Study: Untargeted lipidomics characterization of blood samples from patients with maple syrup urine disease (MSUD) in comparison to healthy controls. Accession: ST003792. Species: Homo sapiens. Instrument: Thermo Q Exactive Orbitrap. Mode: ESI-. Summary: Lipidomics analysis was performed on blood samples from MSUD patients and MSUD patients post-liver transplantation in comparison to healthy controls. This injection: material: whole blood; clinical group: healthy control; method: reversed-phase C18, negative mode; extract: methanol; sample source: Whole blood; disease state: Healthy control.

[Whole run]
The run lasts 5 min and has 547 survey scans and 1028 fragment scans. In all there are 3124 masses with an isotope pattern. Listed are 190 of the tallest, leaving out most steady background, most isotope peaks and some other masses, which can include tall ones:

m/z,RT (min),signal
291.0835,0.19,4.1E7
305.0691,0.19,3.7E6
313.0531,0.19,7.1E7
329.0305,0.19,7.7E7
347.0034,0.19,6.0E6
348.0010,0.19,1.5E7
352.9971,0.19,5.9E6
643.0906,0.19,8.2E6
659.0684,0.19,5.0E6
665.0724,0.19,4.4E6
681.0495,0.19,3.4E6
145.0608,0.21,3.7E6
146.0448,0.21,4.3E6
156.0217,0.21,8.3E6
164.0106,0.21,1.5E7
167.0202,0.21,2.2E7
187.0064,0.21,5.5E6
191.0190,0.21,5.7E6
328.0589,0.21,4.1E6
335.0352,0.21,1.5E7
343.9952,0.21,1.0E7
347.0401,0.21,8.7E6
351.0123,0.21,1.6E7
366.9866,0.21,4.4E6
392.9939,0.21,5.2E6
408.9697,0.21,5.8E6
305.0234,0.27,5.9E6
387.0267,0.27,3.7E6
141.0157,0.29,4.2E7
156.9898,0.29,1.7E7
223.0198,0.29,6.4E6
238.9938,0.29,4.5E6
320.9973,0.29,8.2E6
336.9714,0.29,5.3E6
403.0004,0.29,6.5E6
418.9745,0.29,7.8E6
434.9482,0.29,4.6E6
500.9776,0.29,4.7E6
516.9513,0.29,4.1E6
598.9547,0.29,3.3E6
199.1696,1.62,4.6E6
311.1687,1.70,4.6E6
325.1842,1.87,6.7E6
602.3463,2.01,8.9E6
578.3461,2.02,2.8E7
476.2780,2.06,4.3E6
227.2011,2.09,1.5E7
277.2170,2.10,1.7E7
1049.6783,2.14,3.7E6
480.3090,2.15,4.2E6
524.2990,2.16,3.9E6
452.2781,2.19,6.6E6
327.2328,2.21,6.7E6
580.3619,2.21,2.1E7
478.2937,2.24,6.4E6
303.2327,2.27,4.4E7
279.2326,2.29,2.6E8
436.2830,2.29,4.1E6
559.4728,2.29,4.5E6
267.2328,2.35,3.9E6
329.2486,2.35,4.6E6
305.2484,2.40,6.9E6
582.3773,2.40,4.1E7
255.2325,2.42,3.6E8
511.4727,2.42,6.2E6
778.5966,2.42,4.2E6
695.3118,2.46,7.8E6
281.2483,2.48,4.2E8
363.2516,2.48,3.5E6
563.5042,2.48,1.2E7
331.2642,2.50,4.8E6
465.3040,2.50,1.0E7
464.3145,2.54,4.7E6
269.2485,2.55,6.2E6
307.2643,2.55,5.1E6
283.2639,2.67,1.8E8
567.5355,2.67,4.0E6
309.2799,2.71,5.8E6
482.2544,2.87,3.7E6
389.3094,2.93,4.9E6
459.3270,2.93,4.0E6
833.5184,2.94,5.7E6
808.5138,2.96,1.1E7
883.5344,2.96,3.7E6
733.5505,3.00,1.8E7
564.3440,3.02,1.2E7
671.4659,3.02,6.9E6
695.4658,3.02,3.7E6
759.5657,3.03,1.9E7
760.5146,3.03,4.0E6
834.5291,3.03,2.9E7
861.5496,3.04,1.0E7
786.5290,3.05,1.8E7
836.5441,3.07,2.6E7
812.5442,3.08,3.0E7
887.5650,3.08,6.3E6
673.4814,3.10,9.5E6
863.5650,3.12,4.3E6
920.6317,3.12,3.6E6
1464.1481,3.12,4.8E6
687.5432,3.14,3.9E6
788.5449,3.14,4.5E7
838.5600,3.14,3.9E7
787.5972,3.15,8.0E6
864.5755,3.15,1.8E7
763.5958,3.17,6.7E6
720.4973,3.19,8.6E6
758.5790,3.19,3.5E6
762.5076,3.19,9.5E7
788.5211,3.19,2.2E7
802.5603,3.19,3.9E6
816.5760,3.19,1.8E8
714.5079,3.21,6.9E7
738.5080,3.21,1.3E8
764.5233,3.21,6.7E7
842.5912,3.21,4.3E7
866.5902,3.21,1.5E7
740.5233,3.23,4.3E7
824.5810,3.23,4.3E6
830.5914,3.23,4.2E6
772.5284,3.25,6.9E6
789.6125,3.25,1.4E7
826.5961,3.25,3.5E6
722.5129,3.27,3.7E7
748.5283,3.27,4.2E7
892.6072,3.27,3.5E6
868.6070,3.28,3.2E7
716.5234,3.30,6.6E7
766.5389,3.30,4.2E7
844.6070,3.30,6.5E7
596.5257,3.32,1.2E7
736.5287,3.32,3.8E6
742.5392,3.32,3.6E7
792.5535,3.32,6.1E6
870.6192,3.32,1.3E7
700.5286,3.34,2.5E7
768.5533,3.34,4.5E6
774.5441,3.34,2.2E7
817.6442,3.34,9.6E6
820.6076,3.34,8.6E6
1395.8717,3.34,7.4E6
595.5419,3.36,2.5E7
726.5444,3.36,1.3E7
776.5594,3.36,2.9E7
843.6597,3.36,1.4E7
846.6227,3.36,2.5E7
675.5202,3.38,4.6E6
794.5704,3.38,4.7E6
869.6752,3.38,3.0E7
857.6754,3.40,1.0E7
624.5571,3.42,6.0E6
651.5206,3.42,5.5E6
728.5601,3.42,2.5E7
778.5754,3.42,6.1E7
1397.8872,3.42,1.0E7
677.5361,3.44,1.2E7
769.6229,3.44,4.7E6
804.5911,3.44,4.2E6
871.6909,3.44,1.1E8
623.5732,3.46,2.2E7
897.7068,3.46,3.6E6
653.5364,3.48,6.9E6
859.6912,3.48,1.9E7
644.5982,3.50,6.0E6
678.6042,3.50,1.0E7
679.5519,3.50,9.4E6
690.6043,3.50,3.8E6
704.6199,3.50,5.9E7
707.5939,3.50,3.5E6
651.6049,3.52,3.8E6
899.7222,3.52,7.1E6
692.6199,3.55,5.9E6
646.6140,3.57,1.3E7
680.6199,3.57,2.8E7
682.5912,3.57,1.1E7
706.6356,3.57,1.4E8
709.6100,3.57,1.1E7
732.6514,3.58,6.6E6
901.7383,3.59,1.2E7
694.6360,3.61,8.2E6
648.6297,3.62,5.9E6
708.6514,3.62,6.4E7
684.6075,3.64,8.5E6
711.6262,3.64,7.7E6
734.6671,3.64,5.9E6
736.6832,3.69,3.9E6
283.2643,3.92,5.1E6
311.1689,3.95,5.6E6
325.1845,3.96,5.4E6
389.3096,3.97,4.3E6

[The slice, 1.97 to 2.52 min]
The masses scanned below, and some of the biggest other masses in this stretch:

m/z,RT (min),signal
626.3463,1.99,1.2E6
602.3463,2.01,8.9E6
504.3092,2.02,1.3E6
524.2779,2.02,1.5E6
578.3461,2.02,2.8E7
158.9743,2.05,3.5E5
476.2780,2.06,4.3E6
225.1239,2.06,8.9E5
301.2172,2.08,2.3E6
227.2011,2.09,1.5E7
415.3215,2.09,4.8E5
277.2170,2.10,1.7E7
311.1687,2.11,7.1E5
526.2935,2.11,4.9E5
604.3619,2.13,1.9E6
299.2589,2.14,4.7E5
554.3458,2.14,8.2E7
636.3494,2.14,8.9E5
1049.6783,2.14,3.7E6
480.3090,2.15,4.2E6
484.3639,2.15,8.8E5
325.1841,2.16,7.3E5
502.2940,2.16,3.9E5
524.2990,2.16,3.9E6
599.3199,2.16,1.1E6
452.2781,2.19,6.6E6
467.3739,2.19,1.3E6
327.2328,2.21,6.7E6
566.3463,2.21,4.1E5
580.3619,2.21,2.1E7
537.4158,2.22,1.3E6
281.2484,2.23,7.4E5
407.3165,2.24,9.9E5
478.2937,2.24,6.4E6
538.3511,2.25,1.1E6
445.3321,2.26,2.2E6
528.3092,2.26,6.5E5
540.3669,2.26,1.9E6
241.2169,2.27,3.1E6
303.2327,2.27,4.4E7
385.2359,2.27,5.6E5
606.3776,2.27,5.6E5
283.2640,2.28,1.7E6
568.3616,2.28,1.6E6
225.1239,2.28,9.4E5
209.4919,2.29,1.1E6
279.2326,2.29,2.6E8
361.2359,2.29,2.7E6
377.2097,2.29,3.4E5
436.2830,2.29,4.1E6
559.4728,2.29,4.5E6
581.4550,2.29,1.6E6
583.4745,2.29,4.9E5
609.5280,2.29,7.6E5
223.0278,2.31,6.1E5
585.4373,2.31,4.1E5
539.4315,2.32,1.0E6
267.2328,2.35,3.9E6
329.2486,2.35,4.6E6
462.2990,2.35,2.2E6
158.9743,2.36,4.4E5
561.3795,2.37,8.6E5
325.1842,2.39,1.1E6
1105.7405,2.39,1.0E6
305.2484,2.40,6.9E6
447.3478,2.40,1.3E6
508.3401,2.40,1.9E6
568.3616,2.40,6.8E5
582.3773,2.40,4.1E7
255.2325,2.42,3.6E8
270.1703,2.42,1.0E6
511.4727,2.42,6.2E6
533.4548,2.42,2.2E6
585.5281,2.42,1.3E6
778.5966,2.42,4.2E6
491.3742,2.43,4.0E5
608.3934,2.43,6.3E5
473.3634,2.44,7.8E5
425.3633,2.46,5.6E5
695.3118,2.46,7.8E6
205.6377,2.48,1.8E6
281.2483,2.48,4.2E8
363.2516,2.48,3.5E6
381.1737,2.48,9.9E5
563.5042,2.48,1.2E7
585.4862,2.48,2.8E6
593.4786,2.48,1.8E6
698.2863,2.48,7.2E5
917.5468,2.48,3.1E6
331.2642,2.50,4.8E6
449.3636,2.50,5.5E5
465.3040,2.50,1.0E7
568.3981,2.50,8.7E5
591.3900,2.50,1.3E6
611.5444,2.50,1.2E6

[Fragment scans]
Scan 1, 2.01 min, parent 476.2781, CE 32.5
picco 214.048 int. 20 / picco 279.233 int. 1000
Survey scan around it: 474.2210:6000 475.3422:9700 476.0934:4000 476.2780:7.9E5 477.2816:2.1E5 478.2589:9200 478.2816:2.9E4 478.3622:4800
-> lysophosphatidylethanolamine; LPE 18:2; C23H44NO7P; [M-H]-. The chain is known only by its carbons and double bonds.
Peaks:
  m/z 279.233 C18H31O2-

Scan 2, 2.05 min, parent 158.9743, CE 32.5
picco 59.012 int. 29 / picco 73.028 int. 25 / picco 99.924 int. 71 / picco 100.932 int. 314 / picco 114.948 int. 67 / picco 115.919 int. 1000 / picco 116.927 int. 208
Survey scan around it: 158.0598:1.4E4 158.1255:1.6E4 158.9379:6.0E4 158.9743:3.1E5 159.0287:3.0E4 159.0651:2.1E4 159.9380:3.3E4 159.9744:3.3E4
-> Likely inorganic or metal-containing ion. Confidence 0.80.

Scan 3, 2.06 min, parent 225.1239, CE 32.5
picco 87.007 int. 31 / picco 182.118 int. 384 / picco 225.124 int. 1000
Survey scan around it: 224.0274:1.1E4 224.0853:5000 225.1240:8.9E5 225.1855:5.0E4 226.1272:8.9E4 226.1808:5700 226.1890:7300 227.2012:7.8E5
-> C11H17N2O3-; most likely C11H18N2O3 as [M-H]-. No structure assigned. Confidence 0.97. Class: Diazines.
Ranked candidates for C11H18N2O3 [M-H]-:
  0.26 pentobarbital, CCCC(C)C1(CC)C(=O)NC(=O)NC1=O
  0.20 Amobarbital, CCC1(CCC(C)C)C(=O)N=C(O)NC1=O
  0.06 5-ethyl-5-pentan-3-yl-1,3-diazinane-2,4,6-trione, CCC(CC)C1(CC)C(=O)NC(=O)NC1=O
  0.05 5-ethyl-5-pentyl-1,3-diazinane-2,4,6-trione, CCCCCC1(CC)C(=O)NC(=O)NC1=O
  0.03 5-butyl-5-propyl-1,3-diazinane-2,4,6-trione, CCCCC1(CCC)C(=O)NC(=O)NC1=O
  0.40 other
Peaks:
  m/z 182.118 C10H16NO2- (loss of HNCO)
  m/z 225.124 C11H17N2O3- precursor

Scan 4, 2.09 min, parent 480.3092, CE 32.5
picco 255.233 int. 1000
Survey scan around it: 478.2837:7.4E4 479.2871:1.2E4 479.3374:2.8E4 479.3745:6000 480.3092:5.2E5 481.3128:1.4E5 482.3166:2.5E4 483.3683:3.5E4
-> C23H47NO7P-; most likely C23H48NO7P as [M-H]-. No structure assigned. Confidence 0.74. Class: Glycerophospholipids.
Ranked candidates for C23H48NO7P [M-H]-:
  0.22 CCCCCCCCCCCCCCCC(=O)OCC(O)COP(=O)(O)OCCN(C)C
  0.09 CCCCCCCCCCCCCCCC(=O)OC(COCC)COP(=O)(O)OCCN
  0.69 other
Peaks:
  m/z 255.233 C16H31O2-

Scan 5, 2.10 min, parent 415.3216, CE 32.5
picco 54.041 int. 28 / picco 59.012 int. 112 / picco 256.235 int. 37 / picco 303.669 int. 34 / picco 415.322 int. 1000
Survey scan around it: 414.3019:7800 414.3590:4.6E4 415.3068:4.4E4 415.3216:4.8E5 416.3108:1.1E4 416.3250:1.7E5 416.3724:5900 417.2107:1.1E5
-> Tentative composition C27H43O3-.

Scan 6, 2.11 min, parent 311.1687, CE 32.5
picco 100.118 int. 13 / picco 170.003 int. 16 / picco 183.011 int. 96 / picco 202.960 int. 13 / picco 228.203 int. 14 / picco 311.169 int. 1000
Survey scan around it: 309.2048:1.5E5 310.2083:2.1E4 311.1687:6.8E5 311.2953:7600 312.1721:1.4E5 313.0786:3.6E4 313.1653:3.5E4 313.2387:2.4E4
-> C17H27O3S-; most likely C17H28O3S as [M-H]-. No structure assigned.

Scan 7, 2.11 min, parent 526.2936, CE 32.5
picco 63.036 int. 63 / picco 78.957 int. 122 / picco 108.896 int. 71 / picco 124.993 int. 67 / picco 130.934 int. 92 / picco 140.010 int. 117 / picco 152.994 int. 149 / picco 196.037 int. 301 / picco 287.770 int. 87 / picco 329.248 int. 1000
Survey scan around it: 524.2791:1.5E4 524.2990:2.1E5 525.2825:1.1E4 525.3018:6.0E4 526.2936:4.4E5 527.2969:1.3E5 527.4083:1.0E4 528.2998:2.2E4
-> lysophosphatidylethanolamine; LPE 22:5; C27H46NO7P; [M-H]-.
Peaks:
  m/z 196.037 C5H11NO5P-
  m/z 329.248 C22H33O2-

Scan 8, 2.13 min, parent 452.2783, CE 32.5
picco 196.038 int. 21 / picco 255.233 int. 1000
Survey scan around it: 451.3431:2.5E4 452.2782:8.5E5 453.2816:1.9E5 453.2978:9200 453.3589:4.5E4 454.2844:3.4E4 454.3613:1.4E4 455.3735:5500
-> Lipid: LPE 16:0 (C21H44NO7P, [M-H]-).
Peaks:
  m/z 255.233 C16H31O2-

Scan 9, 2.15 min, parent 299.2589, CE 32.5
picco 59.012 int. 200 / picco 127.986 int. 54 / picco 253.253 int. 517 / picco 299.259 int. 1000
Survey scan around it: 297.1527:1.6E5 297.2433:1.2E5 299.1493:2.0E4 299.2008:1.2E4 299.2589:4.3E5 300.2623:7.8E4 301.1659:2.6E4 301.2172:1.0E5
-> Composition C18H35O3-; not identified further. Confidence 1.00. Class: Fatty Acyls.
Peaks:
  m/z 253.253 C17H33O- (loss of CH2O2)
  m/z 299.259 C18H35O3- precursor

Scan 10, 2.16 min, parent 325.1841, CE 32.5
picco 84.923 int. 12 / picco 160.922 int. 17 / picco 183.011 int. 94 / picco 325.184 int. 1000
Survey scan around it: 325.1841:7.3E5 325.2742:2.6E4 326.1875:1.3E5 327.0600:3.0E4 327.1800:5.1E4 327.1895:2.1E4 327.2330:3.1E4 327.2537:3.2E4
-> C18H29O3S-; most likely C18H30O3S as [M-H]-. No structure assigned. Confidence 0.76. Class: Benzene and substituted derivatives.
Peaks:
  m/z 183.011 C8H7O3S-
  m/z 325.184 C18H29O3S- precursor

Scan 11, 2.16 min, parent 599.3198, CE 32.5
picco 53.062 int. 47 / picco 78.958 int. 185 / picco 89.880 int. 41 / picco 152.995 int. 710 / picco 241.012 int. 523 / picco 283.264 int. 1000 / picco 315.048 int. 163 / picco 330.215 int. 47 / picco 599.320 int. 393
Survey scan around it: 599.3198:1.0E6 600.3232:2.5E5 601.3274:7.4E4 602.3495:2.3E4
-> LPI 18:0, C27H53O12P, [M-H]-; lysophosphatidylinositol by its class-specific fragments.
Peaks:
  m/z 152.995 C3H6O5P-
  m/z 241.012 C6H10O8P-
  m/z 283.264 C18H35O2-
  m/z 315.048 C9H16O10P-
  m/z 599.320 C27H52O12P- precursor

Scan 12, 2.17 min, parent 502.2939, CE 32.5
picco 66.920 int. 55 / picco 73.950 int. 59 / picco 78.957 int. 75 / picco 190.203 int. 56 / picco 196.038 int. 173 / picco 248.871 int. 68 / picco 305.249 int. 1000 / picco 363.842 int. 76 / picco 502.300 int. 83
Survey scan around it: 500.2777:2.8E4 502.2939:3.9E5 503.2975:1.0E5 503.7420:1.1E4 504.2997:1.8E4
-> Fragments are those of a lysophosphatidylethanolamine. Mass fits LPE 20:3, C25H46NO7P, as [M-H]-. Double-bond position and branching are not determined.
Peaks:
  m/z 196.038 C5H11NO5P-
  m/z 305.249 C20H33O2-

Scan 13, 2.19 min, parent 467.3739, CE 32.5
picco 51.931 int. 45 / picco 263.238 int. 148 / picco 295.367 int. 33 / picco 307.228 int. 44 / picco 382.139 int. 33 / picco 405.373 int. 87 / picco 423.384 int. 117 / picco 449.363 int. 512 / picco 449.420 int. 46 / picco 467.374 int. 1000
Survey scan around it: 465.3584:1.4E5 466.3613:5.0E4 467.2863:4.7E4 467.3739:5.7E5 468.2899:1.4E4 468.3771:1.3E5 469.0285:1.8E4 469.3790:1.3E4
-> C28H51O5-; most likely C28H52O5 as [M-H]-. No structure assigned. Confidence 0.96.
Peaks:
  m/z 263.238 C18H31O-
  m/z 307.228 C19H31O3-
  m/z 405.373 C27H49O2- (loss of CH2O3)
  m/z 423.384 C27H51O3- (loss of CO2)
  m/z 449.363 C28H49O4- (loss of H2O)
  m/z 467.374 C28H51O5- precursor

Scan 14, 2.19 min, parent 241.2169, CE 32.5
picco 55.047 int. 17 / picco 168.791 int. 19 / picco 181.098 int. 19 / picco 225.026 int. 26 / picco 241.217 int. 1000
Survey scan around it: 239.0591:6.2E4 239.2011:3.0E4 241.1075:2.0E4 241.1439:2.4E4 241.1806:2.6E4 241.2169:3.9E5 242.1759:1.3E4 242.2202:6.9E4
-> Tentative composition C15H29O2-.

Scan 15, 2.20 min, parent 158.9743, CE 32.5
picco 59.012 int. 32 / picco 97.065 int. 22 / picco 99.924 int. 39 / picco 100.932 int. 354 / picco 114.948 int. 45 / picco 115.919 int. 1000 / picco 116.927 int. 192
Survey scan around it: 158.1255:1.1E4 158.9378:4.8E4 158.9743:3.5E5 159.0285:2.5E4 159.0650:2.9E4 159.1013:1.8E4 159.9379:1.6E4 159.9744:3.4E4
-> Likely inorganic or metal-containing ion. Confidence 0.80.

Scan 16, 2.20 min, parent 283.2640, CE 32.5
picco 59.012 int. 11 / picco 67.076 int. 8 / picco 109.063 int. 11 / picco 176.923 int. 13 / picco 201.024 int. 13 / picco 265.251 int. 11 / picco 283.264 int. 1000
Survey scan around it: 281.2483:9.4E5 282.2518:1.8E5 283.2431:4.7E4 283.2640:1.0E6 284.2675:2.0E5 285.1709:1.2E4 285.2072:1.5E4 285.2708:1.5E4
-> C18H35O2-; most likely C18H36O2 as [M-H]-. No structure assigned.

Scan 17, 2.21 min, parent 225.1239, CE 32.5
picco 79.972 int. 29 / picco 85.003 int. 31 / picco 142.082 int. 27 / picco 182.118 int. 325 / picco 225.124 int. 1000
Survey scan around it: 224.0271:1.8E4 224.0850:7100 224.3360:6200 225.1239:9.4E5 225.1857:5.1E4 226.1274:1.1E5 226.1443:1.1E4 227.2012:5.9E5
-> Tentative composition C11H17N2O3-. Confidence 0.51.
Ranked candidates for C11H18N2O3 [M-H]-:
  0.44 pentobarbital, CCCC(C)C1(CC)C(=O)NC(=O)NC1=O
  0.56 other
Peaks:
  m/z 85.003 C2HN2O2-
  m/z 182.118 C10H16NO2- (loss of HNCO)
  m/z 225.124 C11H17N2O3- precursor

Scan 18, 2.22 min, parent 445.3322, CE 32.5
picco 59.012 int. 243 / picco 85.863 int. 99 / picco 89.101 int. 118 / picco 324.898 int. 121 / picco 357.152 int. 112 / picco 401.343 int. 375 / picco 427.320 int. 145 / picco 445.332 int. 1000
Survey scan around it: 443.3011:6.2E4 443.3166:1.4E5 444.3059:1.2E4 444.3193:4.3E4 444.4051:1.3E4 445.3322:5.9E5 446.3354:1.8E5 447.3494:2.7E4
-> Composition C28H45O4-; not identified further.

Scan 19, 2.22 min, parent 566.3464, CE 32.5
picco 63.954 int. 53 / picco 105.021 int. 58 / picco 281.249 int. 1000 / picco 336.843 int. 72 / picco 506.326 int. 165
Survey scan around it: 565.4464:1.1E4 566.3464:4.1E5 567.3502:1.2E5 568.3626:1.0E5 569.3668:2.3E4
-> lysophosphatidylcholine; LPC 18:1; C26H52NO7P; [M+HCOO]-.
Peaks:
  m/z 281.249 C18H33O2-
  m/z 506.326 C25H49NO7P- (loss of C2H4O2)

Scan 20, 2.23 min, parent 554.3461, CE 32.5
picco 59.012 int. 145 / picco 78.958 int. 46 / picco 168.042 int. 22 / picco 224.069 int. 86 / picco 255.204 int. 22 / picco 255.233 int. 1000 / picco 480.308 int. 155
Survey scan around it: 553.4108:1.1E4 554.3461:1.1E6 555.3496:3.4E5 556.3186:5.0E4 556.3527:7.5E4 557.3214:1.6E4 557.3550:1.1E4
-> Probably LPC 16:0, C24H50NO7P, as [M+CH3COO]-. Confidence 0.75.
Peaks:
  m/z 224.069 C7H15NO5P-
  m/z 255.233 C16H31O2-
  m/z 480.308 C23H47NO7P- (loss of C3H6O2)

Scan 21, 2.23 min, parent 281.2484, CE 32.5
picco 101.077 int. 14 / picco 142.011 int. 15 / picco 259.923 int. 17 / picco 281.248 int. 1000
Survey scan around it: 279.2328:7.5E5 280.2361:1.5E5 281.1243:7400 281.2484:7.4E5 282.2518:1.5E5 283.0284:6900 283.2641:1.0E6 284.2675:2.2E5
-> Composition C18H33O2-; not identified further. May be an in-source fragment.

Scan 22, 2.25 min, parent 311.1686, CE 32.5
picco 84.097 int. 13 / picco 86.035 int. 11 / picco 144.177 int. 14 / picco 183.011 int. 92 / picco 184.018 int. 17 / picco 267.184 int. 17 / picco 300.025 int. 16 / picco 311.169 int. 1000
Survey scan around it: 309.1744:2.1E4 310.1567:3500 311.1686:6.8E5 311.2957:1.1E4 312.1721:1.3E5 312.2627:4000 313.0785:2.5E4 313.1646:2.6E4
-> Tentative composition C17H27O3S-. Confidence 0.83.
Ranked candidates for C17H28O3S [M-H]-:
  0.16 4-undecan-3-ylbenzenesulfonic acid, CCCCCCCCC(CC)c1ccc(S(=O)(=O)O)cc1
  0.13 C11-LAS, CCCCCCC(CCCC)c1ccc(S(=O)(=O)O)cc1
  0.12 4-undecylbenzenesulfonic acid, CCCCCCCCCCCc1ccc(S(=O)(=O)O)cc1
  0.06 4-undecan-2-ylbenzenesulfonic acid, CCCCCCCCCC(C)c1ccc(S(=O)(=O)O)cc1
  0.53 other
Peaks:
  m/z 183.011 C8H7O3S-
  m/z 311.169 C17H27O3S- precursor

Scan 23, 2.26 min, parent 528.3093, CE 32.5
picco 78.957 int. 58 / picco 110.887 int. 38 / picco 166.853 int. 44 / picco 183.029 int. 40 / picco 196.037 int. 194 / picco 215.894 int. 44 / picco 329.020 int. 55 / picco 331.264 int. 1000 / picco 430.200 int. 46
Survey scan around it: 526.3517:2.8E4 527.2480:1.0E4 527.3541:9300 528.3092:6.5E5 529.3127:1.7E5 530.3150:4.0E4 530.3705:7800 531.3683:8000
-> [M-H]- of LPE 22:4, C27H48NO7P (rule-based lipid annotation).
Peaks:
  m/z 196.037 C5H11NO5P-
  m/z 331.264 C22H35O2-
  m/z 430.200 C20H33NO7P- (loss of C7H14)

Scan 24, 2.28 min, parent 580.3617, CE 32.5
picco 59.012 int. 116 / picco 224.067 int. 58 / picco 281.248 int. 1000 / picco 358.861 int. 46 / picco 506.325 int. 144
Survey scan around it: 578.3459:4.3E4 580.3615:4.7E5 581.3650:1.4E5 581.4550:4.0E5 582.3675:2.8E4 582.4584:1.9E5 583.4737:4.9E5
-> Elutes with scan 19, and together they fit one molecule, C26H52NO7P, as [M+HCOO]- there and [M+CH3COO]- here. A weak lead: LPC 18:1, C26H52NO7P, [M+CH3COO]-. Confidence 0.56.
Peaks:
  m/z 281.248 C18H33O2-
  m/z 506.325 C25H49NO7P- (loss of C3H6O2)

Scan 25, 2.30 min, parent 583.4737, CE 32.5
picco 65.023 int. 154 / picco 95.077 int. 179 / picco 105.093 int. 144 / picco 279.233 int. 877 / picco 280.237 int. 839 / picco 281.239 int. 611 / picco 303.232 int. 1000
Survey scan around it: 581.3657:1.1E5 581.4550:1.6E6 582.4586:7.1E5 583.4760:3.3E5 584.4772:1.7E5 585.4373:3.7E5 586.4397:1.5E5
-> Tentative composition C38H63O4-. Confidence 0.75. Class: Fatty Acyls.
Peaks:
  m/z 105.093 C5H13O2-
  m/z 279.233 C18H31O2-
  m/z 303.232 C20H31O2-

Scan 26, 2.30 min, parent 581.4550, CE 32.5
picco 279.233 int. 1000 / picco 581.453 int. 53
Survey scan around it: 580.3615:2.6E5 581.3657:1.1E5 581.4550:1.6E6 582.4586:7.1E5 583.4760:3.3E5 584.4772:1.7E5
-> Composition C36H62NaO4-; not identified further. Another ion of the same compound would help confirm this. Confidence 0.95.
Peaks:
  m/z 279.233 C18H31O2-
  m/z 581.453 C36H62NaO4- precursor

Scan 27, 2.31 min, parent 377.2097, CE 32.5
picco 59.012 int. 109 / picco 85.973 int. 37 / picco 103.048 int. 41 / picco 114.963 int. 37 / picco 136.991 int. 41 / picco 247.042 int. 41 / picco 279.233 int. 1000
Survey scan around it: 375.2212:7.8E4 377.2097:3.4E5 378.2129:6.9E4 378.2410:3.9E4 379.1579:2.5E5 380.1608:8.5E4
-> Candidate ion formulas, none certain: C18H34O6P- 0.57. If right, neutral C18H35O6P, [M-H]-. Losses from the precursor: H3PO4 to 279.233.

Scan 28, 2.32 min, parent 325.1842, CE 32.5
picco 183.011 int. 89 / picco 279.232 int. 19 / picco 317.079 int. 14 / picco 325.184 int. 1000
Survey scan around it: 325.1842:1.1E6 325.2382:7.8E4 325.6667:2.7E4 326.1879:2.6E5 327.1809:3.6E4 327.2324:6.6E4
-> C18H29O3S-; most likely C18H30O3S as [M-H]-. No structure assigned. Confidence 0.82. Class: Benzene and substituted derivatives.
Peaks:
  m/z 183.011 C8H7O3S-
  m/z 325.184 C18H29O3S- precursor

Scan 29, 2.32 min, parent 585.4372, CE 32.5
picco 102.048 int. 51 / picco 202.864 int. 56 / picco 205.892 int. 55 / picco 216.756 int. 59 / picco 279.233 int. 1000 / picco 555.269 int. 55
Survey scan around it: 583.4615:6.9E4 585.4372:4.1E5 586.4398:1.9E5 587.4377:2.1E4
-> Tentative composition C33H61O8-. Confidence 0.72.
Peaks:
  m/z 279.233 C18H31O2-

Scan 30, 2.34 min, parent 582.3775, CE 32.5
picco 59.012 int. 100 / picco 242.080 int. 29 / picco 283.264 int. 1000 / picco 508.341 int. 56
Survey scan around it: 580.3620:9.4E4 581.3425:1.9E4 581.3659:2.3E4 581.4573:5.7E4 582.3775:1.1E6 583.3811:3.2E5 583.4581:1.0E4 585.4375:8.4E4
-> LPC 18:0, C26H54NO7P, [M+CH3COO]- (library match). Compound class: lysophosphatidylcholine.
Peaks:
  m/z 242.080 C7H17NO6P-
  m/z 283.264 C18H35O2-

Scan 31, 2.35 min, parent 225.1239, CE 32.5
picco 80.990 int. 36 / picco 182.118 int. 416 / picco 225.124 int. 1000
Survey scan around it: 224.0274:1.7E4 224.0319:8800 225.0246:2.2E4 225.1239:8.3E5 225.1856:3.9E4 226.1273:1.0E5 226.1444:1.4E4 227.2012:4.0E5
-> C11H17N2O3-; most likely C11H18N2O3 as [M-H]-. No structure assigned. Confidence 0.91. Class: Diazines. A better scan would help confirm this.
Ranked candidates for C11H18N2O3 [M-H]-:
  0.24 pentobarbital, CCCC(C)C1(CC)C(=O)NC(=O)NC1=O
  0.18 Amobarbital, CCC1(CCC(C)C)C(=O)N=C(O)NC1=O
  0.05 5-ethyl-5-pentan-3-yl-1,3-diazinane-2,4,6-trione, CCC(CC)C1(CC)C(=O)NC(=O)NC1=O
  0.05 5-ethyl-5-pentyl-1,3-diazinane-2,4,6-trione, CCCCCC1(CC)C(=O)NC(=O)NC1=O
  0.03 5-butyl-5-propyl-1,3-diazinane-2,4,6-trione, CCCCC1(CCC)C(=O)NC(=O)NC1=O
  0.45 other
Peaks:
  m/z 182.118 C10H16NO2- (loss of HNCO)
  m/z 225.124 C11H17N2O3- precursor

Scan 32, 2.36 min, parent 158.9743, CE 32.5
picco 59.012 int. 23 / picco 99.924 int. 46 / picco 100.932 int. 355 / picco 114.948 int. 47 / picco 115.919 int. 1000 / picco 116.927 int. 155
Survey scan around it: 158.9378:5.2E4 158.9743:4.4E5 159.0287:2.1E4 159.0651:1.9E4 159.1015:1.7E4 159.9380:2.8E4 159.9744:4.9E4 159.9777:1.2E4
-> Likely inorganic or metal-containing ion. Confidence 0.80.

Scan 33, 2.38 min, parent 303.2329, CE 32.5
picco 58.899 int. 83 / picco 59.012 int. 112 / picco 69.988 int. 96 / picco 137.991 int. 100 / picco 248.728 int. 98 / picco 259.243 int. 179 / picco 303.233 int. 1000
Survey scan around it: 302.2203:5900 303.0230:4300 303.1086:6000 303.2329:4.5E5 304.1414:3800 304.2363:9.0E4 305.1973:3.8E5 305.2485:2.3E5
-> C20H31O2-; most likely C20H32O2 as [M-H]-. No structure assigned.

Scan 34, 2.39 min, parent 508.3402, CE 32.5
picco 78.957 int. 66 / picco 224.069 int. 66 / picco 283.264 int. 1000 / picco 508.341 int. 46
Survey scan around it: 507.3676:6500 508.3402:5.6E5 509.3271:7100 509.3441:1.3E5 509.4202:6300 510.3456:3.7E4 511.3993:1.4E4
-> C25H51NO7P-; most likely C25H52NO7P as [M-H]-. No structure assigned. Confidence 0.99. Class: Glycerophospholipids.
Ranked candidates for C25H52NO7P [M-H]-:
  0.47 CCCCCCCCCCCCCCCCCC(=O)OCC(O)COP(=O)(O)OCCN(C)C
  0.53 other
Peaks:
  m/z 224.069 C7H15NO5P-
  m/z 283.264 C18H35O2-
  m/z 508.341 C25H51NO7P- precursor

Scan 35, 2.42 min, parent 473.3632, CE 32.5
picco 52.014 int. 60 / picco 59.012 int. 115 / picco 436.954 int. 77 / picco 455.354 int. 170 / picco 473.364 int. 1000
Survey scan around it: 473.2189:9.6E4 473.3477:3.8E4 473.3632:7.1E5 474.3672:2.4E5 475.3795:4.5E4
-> C30H49O4-; most likely C30H50O4 as [M-H]-. No structure assigned.

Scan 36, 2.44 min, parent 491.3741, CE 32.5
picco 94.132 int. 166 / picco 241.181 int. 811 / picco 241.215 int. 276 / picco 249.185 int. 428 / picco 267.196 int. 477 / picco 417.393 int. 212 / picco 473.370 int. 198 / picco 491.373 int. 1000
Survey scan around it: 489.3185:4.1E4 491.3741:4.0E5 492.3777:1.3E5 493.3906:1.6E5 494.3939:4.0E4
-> Tentative composition C30H51O5-. Confidence 0.85.
Peaks:
  m/z 241.181 C14H25O3-
  m/z 249.185 C16H25O2-
  m/z 267.196 C16H27O3-
  m/z 491.373 C30H51O5- precursor

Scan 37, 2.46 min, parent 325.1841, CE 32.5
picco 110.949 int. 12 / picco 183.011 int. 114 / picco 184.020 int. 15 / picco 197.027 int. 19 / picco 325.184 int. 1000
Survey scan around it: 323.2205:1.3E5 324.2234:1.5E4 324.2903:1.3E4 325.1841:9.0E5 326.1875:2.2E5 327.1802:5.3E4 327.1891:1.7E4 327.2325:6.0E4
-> C18H29O3S-; most likely C18H30O3S as [M-H]-. No structure assigned. Confidence 0.98. Class: Benzene and substituted derivatives.
Ranked candidates for C18H30O3S [M-H]-:
  0.09 4-dodecan-3-ylbenzenesulfonic acid, CCCCCCCCCC(CC)c1ccc(S(=O)(=O)O)cc1
  0.09 4-dodecan-6-ylbenzenesulfonic acid, CCCCCCC(CCCCC)c1ccc(S(=O)(=O)O)cc1
  0.06 4-dodecan-2-ylbenzenesulfonic acid, CCCCCCCCCCC(C)c1ccc(S(=O)(=O)O)cc1
  0.05 Dodecylbenzenesulfonic acid, CCCCCCCCCCCCc1ccc(S(=O)(=O)O)cc1
  0.71 other
Peaks:
  m/z 183.011 C8H7O3S-
  m/z 184.020 C8H8O3S-•
  m/z 197.027 C9H9O3S-
  m/z 325.184 C18H29O3S- precursor

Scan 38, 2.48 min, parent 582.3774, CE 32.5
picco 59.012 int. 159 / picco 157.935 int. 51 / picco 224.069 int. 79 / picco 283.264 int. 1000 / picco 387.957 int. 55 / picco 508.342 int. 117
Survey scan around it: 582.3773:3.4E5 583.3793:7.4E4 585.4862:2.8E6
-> A weak lead: LPC 18:0, C26H54NO7P, [M+CH3COO]-. Confidence 0.60.
Peaks:
  m/z 224.069 C7H15NO5P-
  m/z 283.264 C18H35O2-

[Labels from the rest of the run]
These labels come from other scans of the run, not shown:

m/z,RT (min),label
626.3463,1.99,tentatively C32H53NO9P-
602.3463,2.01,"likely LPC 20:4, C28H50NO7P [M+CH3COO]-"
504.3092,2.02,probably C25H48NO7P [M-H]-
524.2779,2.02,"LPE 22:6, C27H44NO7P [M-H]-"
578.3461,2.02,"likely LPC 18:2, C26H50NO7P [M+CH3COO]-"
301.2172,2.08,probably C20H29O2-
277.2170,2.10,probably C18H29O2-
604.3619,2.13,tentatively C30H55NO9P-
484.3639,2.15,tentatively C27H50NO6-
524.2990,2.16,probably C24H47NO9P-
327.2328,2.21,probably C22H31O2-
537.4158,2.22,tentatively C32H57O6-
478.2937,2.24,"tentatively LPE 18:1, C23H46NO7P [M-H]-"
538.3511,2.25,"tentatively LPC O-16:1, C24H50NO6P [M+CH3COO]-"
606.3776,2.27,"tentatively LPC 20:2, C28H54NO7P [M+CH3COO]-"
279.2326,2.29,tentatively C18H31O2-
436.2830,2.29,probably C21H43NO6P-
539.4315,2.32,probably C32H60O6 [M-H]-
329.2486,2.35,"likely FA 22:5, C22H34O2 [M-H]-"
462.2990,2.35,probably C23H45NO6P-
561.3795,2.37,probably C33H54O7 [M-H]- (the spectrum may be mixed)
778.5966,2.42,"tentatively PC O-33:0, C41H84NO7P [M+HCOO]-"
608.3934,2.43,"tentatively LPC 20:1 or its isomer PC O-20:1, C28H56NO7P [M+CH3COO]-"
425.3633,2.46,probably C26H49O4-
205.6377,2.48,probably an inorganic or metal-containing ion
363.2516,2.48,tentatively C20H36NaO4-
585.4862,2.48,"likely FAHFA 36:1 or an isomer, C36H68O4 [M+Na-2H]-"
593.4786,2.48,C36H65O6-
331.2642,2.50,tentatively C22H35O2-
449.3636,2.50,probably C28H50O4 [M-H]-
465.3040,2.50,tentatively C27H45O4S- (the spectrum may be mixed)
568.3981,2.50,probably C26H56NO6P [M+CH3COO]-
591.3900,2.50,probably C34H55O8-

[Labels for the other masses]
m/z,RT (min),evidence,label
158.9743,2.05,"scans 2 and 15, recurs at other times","probably an inorganic or metal-containing ion (perhaps background, or a peak's tail)"
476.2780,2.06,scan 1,"LPE 18:2, C23H44NO7P [M-H]-"
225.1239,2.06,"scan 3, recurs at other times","probably C11H18N2O3 [M-H]- (perhaps background, or a peak's tail)"
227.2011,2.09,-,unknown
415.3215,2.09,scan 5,tentatively C27H43O3-
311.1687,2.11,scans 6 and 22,probably C17H28O3S [M-H]-
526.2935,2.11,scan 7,"LPE 22:5, C27H46NO7P [M-H]-"
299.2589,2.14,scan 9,C18H35O3-
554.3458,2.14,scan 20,"likely LPC 16:0, C24H50NO7P [M+CH3COO]-"
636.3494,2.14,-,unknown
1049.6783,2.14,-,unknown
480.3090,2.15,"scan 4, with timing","C23H47NO7P-, probably an in-source fragment of the molecule that gives 554.3458 (likely LPC 16:0)"
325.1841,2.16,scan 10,probably C18H30O3S [M-H]-
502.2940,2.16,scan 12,"LPE 20:3, C25H46NO7P [M-H]-"
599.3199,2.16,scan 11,"LPI 18:0, C27H53O12P [M-H]-"
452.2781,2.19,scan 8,"LPE 16:0, C21H44NO7P [M-H]-"
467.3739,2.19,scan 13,probably C28H52O5 [M-H]-
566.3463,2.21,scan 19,"LPC 18:1, C26H52NO7P [M+HCOO]-"
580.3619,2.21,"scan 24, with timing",probably [M+CH3COO]- of the molecule that gives 566.3463 (LPC 18:1)
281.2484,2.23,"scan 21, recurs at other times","probably C18H33O2- (perhaps background, or a peak's tail)"
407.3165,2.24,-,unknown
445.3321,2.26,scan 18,probably C28H45O4-
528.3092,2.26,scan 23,"LPE 22:4, C27H48NO7P [M-H]-"
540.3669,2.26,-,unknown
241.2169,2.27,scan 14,tentatively C15H29O2-
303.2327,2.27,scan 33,probably C20H32O2 [M-H]-
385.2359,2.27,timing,probably [M-H+CH3COONa]- of the molecule that gives 303.2327 (C20H32O2)
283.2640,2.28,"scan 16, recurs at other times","probably C18H36O2 [M-H]- (perhaps background, or a peak's tail)"
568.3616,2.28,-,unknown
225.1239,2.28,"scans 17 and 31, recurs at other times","probably C11H18N2O3 [M-H]- (perhaps background, or a peak's tail)"
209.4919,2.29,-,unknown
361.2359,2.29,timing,probably [M-H+CH3COONa]- of the molecule that gives 279.2326 (tentatively C18H32O2)
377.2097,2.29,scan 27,unknown
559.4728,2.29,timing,probably [2M-H]- of the molecule that gives 279.2326 (tentatively C18H32O2)
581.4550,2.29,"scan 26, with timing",probably [2M+Na-2H]- of the molecule that gives 279.2326 (tentatively C18H32O2)
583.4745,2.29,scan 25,tentatively C38H63O4-
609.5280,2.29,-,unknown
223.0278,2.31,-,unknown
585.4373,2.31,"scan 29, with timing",probably [M+HCOO]- of the molecule that gives 539.4315 (C32H60O6)
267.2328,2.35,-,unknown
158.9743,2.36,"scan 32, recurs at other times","probably an inorganic or metal-containing ion (perhaps background, or a peak's tail)"
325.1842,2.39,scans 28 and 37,probably C18H30O3S [M-H]-
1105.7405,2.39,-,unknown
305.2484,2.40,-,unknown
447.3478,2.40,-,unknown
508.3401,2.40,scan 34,probably C25H52NO7P [M-H]-
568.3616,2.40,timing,probably [M+HCOO]- of the molecule that gives 582.3773 (putatively LPC 18:0)
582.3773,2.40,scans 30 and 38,"putatively LPC 18:0, C26H54NO7P [M+CH3COO]-"
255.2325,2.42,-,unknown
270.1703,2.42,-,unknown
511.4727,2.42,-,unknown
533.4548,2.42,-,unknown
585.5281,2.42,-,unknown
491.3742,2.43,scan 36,tentatively C30H51O5-
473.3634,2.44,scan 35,probably C30H50O4 [M-H]-
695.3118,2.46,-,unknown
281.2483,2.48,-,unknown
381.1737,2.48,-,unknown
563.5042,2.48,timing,probably [M-H]- of the molecule that gives 585.4862 (likely FAHFA 36:1 or an isomer)
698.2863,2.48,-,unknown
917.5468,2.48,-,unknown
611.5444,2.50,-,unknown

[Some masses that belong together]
- At 2.14 min, 2 masses probably come from one molecule, likely LPC 16:0 (C24H50NO7P): 554.3458 [M+CH3COO]- and 480.3090 fragment.
- At 2.21 min, 2 masses probably come from one molecule, LPC 18:1 (C26H52NO7P): 566.3463 [M+HCOO]- and 580.3619 [M+CH3COO]-.
- At 2.27 min, 2 masses probably come from one molecule, C20H32O2: 303.2327 [M-H]- and 385.2359 [M-H+CH3COONa]-.
- At 2.29 min, 4 masses probably come from one molecule, C18H32O2: 279.2326 [M-H]-, 361.2359 [M-H+CH3COONa]-, 559.4728 [2M-H]- and 581.4550 [2M+Na-2H]-.
- At 2.32 min, 2 masses probably come from one molecule, C32H60O6: 539.4315 [M-H]- and 585.4373 [M+HCOO]-.
- At 2.40 min, 2 masses probably come from one molecule, putatively LPC 18:0 (C26H54NO7P): 582.3773 [M+CH3COO]- and 568.3616 [M+HCOO]-.
- At 2.48 min, 2 masses probably come from one molecule, likely FAHFA 36:1 or an isomer (C36H68O4): 585.4862 [M+Na-2H]- and 563.5042 [M-H]-.